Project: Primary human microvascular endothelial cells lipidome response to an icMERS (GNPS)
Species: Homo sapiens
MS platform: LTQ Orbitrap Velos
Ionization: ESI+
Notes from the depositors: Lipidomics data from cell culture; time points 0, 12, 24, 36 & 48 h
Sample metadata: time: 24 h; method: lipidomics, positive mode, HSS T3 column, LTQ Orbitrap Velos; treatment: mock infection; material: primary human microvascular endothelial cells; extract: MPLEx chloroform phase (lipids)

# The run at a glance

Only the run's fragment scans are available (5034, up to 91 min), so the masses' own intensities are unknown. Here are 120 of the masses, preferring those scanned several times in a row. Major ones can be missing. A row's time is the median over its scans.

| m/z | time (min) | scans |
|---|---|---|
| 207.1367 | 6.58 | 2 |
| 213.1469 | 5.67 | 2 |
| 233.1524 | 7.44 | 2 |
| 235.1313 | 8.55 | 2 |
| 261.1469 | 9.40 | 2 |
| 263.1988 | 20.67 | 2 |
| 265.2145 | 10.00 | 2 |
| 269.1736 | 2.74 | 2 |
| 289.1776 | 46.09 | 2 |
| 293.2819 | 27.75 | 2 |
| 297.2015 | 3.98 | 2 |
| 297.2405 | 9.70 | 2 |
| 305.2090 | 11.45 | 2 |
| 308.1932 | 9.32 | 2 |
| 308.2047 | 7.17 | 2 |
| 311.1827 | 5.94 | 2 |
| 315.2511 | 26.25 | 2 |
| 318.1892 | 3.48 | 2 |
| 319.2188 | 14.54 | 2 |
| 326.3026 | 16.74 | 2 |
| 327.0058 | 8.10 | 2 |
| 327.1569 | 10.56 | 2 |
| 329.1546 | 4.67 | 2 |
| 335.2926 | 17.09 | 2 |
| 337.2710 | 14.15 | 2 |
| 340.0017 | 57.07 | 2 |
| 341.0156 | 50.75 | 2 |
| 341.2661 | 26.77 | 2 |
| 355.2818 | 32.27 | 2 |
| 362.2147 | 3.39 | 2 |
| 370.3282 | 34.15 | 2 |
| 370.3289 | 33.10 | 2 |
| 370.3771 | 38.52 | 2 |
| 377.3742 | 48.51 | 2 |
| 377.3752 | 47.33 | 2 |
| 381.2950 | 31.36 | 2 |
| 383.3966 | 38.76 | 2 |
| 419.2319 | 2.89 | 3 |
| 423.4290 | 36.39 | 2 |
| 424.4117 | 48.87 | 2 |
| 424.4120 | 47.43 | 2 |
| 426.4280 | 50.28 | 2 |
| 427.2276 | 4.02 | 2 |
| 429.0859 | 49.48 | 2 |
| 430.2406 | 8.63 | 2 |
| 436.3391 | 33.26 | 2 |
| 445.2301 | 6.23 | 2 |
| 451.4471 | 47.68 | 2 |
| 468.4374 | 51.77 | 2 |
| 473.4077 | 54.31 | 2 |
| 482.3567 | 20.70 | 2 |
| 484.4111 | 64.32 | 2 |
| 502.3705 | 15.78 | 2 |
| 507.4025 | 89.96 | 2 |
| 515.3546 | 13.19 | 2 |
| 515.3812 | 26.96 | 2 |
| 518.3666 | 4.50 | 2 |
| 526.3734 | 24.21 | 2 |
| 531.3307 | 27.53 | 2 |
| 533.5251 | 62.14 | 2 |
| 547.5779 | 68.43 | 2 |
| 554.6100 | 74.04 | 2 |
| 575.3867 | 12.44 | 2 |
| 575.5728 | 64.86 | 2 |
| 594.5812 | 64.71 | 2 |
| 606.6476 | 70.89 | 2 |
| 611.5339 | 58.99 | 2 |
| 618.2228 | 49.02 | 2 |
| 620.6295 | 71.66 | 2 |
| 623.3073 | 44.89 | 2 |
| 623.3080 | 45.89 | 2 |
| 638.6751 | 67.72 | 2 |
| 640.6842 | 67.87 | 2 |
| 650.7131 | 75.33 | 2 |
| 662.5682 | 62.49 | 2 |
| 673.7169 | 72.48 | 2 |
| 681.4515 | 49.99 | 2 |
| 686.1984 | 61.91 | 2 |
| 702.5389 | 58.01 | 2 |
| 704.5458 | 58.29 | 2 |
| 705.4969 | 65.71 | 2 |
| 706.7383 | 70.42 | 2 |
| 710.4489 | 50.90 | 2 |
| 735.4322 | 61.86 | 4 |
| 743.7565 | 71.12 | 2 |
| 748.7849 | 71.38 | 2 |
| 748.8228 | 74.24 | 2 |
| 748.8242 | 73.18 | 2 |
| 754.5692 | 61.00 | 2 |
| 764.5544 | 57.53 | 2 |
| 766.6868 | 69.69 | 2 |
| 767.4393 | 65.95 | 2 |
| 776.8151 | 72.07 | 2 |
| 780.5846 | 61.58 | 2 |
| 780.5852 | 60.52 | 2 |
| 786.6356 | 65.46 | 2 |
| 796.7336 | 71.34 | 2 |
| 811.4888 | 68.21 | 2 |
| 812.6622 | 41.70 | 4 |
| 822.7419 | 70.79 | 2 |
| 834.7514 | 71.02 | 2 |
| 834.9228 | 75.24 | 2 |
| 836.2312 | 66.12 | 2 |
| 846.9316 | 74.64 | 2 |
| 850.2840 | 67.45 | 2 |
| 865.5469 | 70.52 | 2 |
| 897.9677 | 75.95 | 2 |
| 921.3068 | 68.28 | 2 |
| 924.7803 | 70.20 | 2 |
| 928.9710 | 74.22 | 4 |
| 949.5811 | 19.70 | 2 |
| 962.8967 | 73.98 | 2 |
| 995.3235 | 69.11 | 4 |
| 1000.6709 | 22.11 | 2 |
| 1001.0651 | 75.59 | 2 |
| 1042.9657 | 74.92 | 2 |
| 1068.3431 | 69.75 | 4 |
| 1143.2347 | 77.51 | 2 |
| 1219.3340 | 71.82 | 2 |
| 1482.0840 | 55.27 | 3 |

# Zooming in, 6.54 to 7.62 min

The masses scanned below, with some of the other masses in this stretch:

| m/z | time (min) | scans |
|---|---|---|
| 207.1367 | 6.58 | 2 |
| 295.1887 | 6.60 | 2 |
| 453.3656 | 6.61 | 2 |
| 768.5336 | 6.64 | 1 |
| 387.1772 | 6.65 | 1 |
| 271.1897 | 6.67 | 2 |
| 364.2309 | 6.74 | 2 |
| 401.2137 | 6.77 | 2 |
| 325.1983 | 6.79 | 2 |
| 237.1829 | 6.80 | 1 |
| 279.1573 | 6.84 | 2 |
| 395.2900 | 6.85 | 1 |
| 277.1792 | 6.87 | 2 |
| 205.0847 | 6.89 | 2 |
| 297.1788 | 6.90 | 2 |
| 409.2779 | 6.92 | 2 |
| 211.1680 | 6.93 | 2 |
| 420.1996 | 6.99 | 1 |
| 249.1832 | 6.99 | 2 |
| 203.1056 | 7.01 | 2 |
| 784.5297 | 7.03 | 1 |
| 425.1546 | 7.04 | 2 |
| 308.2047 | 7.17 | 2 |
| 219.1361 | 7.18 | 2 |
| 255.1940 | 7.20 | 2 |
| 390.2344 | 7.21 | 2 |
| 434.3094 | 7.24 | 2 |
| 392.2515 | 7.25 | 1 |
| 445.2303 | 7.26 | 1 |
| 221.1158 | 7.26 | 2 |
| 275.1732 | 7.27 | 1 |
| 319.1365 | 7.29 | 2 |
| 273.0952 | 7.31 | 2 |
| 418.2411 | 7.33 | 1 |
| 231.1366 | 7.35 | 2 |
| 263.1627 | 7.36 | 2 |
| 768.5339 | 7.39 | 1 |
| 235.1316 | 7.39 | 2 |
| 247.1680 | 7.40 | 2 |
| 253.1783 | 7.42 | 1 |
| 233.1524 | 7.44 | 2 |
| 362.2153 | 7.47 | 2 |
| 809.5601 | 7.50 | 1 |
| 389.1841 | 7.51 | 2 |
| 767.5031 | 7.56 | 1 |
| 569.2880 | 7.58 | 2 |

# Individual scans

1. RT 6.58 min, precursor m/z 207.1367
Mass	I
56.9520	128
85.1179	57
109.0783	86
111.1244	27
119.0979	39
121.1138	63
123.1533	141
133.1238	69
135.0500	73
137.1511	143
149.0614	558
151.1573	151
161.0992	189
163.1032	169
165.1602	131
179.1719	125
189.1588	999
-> The ion is C13H19O2+. A better scan would help confirm this. Much of the strong signal is not assigned to this ion.

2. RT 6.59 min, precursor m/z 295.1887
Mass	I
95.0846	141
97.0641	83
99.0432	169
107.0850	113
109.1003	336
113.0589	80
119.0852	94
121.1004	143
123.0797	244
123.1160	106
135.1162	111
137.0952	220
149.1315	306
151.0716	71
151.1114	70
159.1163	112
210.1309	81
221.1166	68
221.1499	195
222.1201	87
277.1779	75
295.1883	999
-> The ion is C17H27O4+.
Peaks:
95.0846 = C7H11+
97.0641 = C6H9O+
99.0432 = C5H7O2+
107.0850 = C8H11+
109.1003 = C8H13+
113.0589 = C6H9O2+
119.0852 = C9H11+
121.1004 = C9H13+
123.0797 = C8H11O+
123.1160 = C9H15+
135.1162 = C10H15+
137.0952 = C9H13O+
149.1315 = C11H17+
151.1114 = C10H15O+
159.1163 = C12H15+
221.1166 = C13H17O3+ (C4H10O lost)
277.1779 = C17H25O3+ (H2O lost)
295.1883 = C17H27O4+ (precursor)

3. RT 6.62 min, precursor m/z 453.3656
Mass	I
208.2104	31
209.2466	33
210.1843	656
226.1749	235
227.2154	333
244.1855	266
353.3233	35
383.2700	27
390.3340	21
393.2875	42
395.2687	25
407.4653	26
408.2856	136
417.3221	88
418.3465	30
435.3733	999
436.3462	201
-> Ion formula probably C26H49N2O4+. A better scan would help confirm this. Much of the strong signal is not assigned to this ion.

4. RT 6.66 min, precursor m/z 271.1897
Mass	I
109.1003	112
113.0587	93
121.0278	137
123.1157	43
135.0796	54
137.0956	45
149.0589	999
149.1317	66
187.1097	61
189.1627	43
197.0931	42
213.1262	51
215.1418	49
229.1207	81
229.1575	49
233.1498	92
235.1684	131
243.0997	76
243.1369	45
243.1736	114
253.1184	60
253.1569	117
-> Losses from the precursor: 2 H2O to 235.1684. By mass alone: 149.1317 C11H17+, 109.1003 C8H13+.

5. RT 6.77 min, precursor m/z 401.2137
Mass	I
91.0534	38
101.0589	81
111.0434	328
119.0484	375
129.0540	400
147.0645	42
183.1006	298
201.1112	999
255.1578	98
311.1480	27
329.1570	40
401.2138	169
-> The ion is C20H33O8+. Likely class: Carboxylic acids and derivatives.
Peaks:
101.0589 = C5H9O2+
111.0434 = C6H7O2+
119.0484 = C8H7O+
129.0540 = C6H9O3+
147.0645 = C6H11O4+
183.1006 = C10H15O3+
201.1112 = C10H17O4+
255.1578 = C14H23O4+
401.2138 = C20H33O8+ (precursor)

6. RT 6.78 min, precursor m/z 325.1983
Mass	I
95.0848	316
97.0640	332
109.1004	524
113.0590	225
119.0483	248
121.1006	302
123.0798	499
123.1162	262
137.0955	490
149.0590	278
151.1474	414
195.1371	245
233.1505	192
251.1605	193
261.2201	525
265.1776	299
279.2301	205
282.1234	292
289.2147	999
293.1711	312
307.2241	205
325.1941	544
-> Losses from the precursor: C2H4O2 to 265.1776. By mass alone: 151.1474 C11H19+, 123.1162 C9H15+, 123.0798 C8H11O+, 121.1006 C9H13+, 113.0590 C6H9O2+, 109.1004 C8H13+, 97.0640 C6H9O+, 95.0848 C7H11+.

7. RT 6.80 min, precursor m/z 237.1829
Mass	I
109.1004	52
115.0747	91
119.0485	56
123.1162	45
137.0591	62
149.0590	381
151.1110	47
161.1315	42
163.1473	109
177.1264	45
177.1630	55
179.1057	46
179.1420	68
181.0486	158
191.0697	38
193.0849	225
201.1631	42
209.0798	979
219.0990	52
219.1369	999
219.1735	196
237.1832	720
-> C15H25O2+; most likely C15H24O2 as [M+H]+. No structure assigned. Much of the strong signal is not assigned to this ion.

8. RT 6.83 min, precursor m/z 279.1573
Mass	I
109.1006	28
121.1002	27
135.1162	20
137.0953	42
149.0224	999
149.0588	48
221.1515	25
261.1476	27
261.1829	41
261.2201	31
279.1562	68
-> C16H23O4+; most likely C16H22O4 as [M+H]+. No structure assigned. Likely class: Benzene and substituted derivatives.
Peaks:
137.0953 = C9H13O+
149.0224 = C8H5O3+
149.0588 = C9H9O2+
279.1562 = C16H23O4+ (precursor)

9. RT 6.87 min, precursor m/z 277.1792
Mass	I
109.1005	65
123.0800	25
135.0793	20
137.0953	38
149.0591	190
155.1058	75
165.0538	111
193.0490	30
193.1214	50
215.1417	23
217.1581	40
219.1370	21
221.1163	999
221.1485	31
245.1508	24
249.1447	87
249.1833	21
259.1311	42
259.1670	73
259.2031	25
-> C17H25O3+; most likely C17H24O3 as [M+H]+. No structure assigned.
Peaks:
109.1005 = C8H13+
149.0591 = C9H9O2+
155.1058 = C9H15O2+
165.0538 = C9H9O3+
193.1214 = C12H17O2+ (C5H8O lost)
217.1581 = C15H21O+ (C2H4O2 lost)
221.1163 = C13H17O3+ (C4H8 lost)
259.1670 = C17H23O2+ (H2O lost)

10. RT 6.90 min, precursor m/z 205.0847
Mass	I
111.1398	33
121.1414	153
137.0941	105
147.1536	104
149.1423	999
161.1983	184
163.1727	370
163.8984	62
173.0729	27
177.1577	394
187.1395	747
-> Ion formula probably C12H13O3+. A better scan would help confirm this. Much of the strong signal is not assigned to this ion.

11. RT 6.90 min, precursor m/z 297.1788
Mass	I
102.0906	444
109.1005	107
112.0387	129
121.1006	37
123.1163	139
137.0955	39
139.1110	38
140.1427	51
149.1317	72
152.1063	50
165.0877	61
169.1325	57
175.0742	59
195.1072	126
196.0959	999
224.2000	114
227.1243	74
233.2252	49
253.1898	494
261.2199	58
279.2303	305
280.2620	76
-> C15H25N2O4+; most likely C15H24N2O4 as [M+H]+. No structure assigned. A better scan would help confirm this.
Peaks:
102.0906 = C5H12NO+
109.1005 = C8H13+
112.0387 = C5H6NO2+
123.1163 = C9H15+
140.1427 = C9H18N+
149.1317 = C11H17+
152.1063 = C9H14NO+
169.1325 = C9H17N2O+
196.0959 = C10H14NO3+
253.1898 = C14H25N2O2+ (CO2 lost)

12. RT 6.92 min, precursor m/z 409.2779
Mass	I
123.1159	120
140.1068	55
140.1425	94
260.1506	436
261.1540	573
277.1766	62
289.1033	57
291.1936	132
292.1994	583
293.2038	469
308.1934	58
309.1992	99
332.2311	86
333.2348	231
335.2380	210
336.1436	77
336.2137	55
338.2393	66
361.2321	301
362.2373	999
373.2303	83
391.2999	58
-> By mass alone: 140.1425 C9H18N+, 140.1068 C8H14NO+, 123.1159 C9H15+.

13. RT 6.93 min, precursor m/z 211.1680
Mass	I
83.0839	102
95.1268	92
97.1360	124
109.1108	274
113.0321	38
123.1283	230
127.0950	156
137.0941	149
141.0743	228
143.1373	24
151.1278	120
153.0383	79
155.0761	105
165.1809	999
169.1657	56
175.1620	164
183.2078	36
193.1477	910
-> Ion formula probably C13H23O2+. A better scan would help confirm this. Much of the strong signal is not assigned to this ion.

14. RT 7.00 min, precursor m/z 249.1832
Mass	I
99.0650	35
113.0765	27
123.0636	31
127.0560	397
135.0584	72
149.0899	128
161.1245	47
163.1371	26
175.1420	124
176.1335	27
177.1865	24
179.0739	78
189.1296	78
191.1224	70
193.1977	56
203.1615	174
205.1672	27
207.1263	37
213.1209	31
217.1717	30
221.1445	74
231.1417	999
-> Ion formula probably C16H25O2+. A better scan would help confirm this. Much of the strong signal is not assigned to this ion.

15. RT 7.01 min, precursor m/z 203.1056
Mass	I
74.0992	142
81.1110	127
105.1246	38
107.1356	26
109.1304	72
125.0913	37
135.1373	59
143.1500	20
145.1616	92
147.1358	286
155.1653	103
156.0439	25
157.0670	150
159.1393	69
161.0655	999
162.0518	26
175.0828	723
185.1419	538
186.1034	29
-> The ion is C13H15O2+. A better scan would help confirm this. Much of the strong signal is not assigned to this ion.

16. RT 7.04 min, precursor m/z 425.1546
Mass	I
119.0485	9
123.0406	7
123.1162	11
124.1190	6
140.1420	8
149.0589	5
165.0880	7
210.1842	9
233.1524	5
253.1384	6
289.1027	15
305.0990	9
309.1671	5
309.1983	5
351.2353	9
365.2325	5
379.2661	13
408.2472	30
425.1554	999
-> Ion formula probably C22H26NaO7+. Another ion of the same compound would help confirm this.

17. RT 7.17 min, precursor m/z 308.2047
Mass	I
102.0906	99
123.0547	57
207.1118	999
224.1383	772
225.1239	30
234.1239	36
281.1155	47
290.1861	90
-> By mass alone: 102.0906 C5H12NO+.

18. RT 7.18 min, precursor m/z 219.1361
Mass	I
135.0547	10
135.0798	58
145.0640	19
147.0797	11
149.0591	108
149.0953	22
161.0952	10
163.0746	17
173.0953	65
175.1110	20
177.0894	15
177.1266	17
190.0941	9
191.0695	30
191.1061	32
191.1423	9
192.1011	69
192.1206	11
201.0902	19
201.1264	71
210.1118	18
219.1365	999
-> C14H19O2+; most likely C14H18O2 as [M+H]+. No structure assigned.
Peaks:
135.0798 = C9H11O+ (C5H8O lost)
145.0640 = C10H9O+ (C4H10O lost)
147.0797 = C10H11O+ (C4H8O lost)
149.0591 = C9H9O2+ (C5H10 lost)
149.0953 = C10H13O+ (C4H6O lost)
161.0952 = C11H13O+ (C3H6O lost)
163.0746 = C10H11O2+ (C4H8 lost)
173.0953 = C12H13O+ (C2H6O lost)
175.1110 = C12H15O+ (C2H4O lost)
177.0894 = C11H13O2+ (C3H6 lost)
177.1266 = C12H17O+ (C2H2O lost)
191.1061 = C12H15O2+ (C2H4 lost)
191.1423 = C13H19O+ (CO lost)
201.1264 = C14H17O+ (H2O lost)
219.1365 = C14H19O2+ (precursor)

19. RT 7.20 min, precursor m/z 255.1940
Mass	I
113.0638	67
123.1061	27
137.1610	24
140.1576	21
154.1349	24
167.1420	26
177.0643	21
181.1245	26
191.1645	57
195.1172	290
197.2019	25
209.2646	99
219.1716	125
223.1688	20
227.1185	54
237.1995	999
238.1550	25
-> The ion is C15H27O3+. A better scan would help confirm this. Much of the strong signal is not assigned to this ion.

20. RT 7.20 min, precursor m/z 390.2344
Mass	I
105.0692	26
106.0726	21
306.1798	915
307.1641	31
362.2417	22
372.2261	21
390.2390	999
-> Tentative formulas, best first: C21H32N3O4+, score 0.65. If right, neutral C21H31N3O4, [M+H]+.

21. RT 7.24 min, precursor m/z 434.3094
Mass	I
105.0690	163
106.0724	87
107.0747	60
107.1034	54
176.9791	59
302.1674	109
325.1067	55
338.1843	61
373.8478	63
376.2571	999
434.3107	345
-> By mass alone: 105.0690 C8H9+.

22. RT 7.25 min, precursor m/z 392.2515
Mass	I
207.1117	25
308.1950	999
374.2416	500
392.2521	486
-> C21H34N3O4+; most likely C21H33N3O4 as [M+H]+. No structure assigned.
Structure candidates for C21H33N3O4 [M+H]+, most likely first:
CC(C)(C)C(=O)Nc1cc(NC(=O)C(C)(C)C)c(O)c(NC(=O)C(C)(C)C)c1 (in silico) (0.04)
CC(C)CC(=O)Nc1cc(NC(=O)CC(C)C)c(O)c(NC(=O)CC(C)C)c1 (in silico) (0.04)
CCCCC(=O)Nc1cc(NC(=O)CCCC)c(O)c(NC(=O)CCCC)c1 (in silico) (0.03)
none of these (0.89)
Peaks:
308.1950 = C16H26N3O3+ (C5H8O lost)
374.2416 = C21H32N3O3+ (H2O lost)
392.2521 = C21H34N3O4+ (precursor)

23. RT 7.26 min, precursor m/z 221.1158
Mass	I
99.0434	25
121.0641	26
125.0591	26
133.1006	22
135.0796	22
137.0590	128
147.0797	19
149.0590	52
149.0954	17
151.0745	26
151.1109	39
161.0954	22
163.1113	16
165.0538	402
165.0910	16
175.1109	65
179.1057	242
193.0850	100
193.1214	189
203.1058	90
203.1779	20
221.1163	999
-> The ion is C13H17O3+.
Peaks:
99.0434 = C5H7O2+
121.0641 = C8H9O+
125.0591 = C7H9O2+ (C6H8O lost)
133.1006 = C10H13+ (C3H4O3 lost)
135.0796 = C9H11O+ (C4H6O2 lost)
137.0590 = C8H9O2+ (C5H8O lost)
147.0797 = C10H11O+ (C3H6O2 lost)
149.0590 = C9H9O2+ (C4H8O lost)
149.0954 = C10H13O+ (C3H4O2 lost)
151.0745 = C9H11O2+ (C4H6O lost)
151.1109 = C10H15O+ (C3H2O2 lost)
161.0954 = C11H13O+ (C2H4O2 lost)
165.0538 = C9H9O3+ (C4H8 lost)
165.0910 = C10H13O2+ (C3H4O lost)
175.1109 = C12H15O+ (CH2O2 lost)
179.1057 = C11H15O2+ (C2H2O lost)
193.0850 = C11H13O3+ (C2H4 lost)
193.1214 = C12H17O2+ (CO lost)
203.1058 = C13H15O2+ (H2O lost)
221.1163 = C13H17O3+ (precursor)

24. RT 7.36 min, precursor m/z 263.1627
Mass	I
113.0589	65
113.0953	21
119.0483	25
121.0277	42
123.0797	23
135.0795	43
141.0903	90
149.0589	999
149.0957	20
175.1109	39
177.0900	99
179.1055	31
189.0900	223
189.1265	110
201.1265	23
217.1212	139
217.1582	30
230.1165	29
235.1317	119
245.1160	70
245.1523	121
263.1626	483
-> C16H23O3+; most likely C16H22O3 as [M+H]+. No structure assigned.
Peaks:
113.0589 = C6H9O2+
121.0277 = C7H5O2+
135.0795 = C9H11O+
141.0903 = C8H13O2+
149.0589 = C9H9O2+
177.0900 = C11H13O2+ (C5H10O lost)
189.0900 = C12H13O2+ (C4H10O lost)
189.1265 = C13H17O+ (C3H6O2 lost)
217.1212 = C14H17O2+ (C2H6O lost)
235.1317 = C14H19O3+ (C2H4 lost)
245.1523 = C16H21O2+ (H2O lost)
263.1626 = C16H23O3+ (precursor)

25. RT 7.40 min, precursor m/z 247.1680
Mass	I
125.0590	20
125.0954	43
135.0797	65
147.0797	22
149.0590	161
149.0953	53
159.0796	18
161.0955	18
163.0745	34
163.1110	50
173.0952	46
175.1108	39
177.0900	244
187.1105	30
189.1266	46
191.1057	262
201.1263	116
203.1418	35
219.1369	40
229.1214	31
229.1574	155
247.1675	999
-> The ion is C16H23O2+.
Peaks:
125.0590 = C7H9O2+
125.0954 = C8H13O+
135.0797 = C9H11O+
147.0797 = C10H11O+
149.0590 = C9H9O2+ (C7H14 lost)
149.0953 = C10H13O+ (C6H10O lost)
159.0796 = C11H11O+ (C5H12O lost)
161.0955 = C11H13O+ (C5H10O lost)
163.0745 = C10H11O2+ (C6H12 lost)
163.1110 = C11H15O+ (C5H8O lost)
173.0952 = C12H13O+ (C4H10O lost)
175.1108 = C12H15O+ (C4H8O lost)
177.0900 = C11H13O2+ (C5H10 lost)
187.1105 = C13H15O+ (C3H8O lost)
189.1266 = C13H17O+ (C3H6O lost)
191.1057 = C12H15O2+ (C4H8 lost)
201.1263 = C14H17O+ (C2H6O lost)
203.1418 = C14H19O+ (C2H4O lost)
219.1369 = C14H19O2+ (C2H4 lost)
229.1574 = C16H21O+ (H2O lost)
247.1675 = C16H23O2+ (precursor)

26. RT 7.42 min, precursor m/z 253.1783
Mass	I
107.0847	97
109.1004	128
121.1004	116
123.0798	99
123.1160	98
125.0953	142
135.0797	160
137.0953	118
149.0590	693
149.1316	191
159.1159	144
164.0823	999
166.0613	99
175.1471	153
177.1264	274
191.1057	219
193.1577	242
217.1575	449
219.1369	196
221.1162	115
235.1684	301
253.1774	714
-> C15H25O3+; most likely C15H24O3 as [M+H]+. No structure assigned.
Peaks:
107.0847 = C8H11+
109.1004 = C8H13+
121.1004 = C9H13+
123.0798 = C8H11O+
123.1160 = C9H15+
125.0953 = C8H13O+
135.0797 = C9H11O+
137.0953 = C9H13O+
149.1316 = C11H17+
159.1159 = C12H15+
164.0823 = C10H12O2+•
175.1471 = C13H19+ (C2H6O3 lost)
177.1264 = C12H17O+ (C3H8O2 lost)
191.1057 = C12H15O2+
193.1577 = C13H21O+ (C2H4O2 lost)
217.1575 = C15H21O+ (2 H2O lost)
219.1369 = C14H19O2+
235.1684 = C15H23O2+ (H2O lost)
253.1774 = C15H25O3+ (precursor)

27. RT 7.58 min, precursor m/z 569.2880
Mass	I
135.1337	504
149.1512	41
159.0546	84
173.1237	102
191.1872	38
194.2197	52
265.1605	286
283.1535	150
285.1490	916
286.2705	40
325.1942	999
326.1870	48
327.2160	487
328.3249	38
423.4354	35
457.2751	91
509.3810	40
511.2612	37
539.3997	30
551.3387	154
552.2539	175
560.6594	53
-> Ion formula probably C36H41O6+. A better scan would help confirm this.

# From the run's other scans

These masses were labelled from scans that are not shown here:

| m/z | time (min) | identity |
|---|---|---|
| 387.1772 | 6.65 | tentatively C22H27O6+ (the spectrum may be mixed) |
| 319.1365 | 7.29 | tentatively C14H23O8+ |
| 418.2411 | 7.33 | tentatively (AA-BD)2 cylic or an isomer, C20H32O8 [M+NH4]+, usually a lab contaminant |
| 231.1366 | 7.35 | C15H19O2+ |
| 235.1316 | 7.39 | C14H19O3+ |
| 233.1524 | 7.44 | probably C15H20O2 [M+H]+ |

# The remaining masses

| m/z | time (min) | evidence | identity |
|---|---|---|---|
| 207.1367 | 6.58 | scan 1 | probably C13H19O2+ (the spectrum may be mixed) |
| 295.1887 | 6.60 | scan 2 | C17H27O4+ |
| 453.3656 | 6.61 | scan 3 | tentatively C26H49N2O4+ (the spectrum may be mixed) |
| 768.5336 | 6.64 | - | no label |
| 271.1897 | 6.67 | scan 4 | no label |
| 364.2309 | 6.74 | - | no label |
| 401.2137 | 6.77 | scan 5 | C20H33O8+ |
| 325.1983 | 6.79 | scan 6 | no label |
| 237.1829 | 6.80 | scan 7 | probably C15H24O2 [M+H]+ (the spectrum may be mixed) |
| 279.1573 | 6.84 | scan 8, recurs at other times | probably C16H22O4 [M+H]+ (perhaps background, or a peak's tail) |
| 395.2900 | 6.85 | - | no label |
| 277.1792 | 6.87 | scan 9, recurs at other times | probably C17H24O3 [M+H]+ (perhaps background, or a peak's tail) |
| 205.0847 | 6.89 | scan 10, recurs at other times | tentatively C12H13O3+ (the spectrum may be mixed) (perhaps background, or a peak's tail) |
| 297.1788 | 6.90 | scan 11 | probably C15H24N2O4 [M+H]+ |
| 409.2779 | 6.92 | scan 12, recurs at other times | no label (perhaps background, or a peak's tail) |
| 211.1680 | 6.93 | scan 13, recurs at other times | tentatively C13H23O2+ (the spectrum may be mixed) (perhaps background, or a peak's tail) |
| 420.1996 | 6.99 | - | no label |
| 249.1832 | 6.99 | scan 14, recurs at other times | tentatively C16H25O2+ (the spectrum may be mixed) (perhaps background, or a peak's tail) |
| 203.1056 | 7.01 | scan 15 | probably C13H15O2+ (the spectrum may be mixed) |
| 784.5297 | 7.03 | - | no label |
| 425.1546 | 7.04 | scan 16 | tentatively C22H26NaO7+ |
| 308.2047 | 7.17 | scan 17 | no label |
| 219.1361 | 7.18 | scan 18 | probably C14H18O2 [M+H]+ |
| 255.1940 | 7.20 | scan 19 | probably C15H27O3+ (the spectrum may be mixed) |
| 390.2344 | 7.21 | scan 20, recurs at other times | no label (perhaps background, or a peak's tail) |
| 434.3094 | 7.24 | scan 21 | no label |
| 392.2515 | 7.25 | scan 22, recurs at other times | probably C21H33N3O4 [M+H]+ (perhaps background, or a peak's tail) |
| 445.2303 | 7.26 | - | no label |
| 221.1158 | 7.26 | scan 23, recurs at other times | C13H17O3+ (perhaps background, or a peak's tail) |
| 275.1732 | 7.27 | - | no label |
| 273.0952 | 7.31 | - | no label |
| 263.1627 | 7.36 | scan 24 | probably C16H22O3 [M+H]+ |
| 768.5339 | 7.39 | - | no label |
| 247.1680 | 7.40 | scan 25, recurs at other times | C16H23O2+ (perhaps background, or a peak's tail) |
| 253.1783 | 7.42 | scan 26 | probably C15H24O3 [M+H]+ |
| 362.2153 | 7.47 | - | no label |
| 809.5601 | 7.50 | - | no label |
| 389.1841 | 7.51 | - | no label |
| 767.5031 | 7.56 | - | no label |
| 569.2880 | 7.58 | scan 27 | tentatively C36H41O6+ |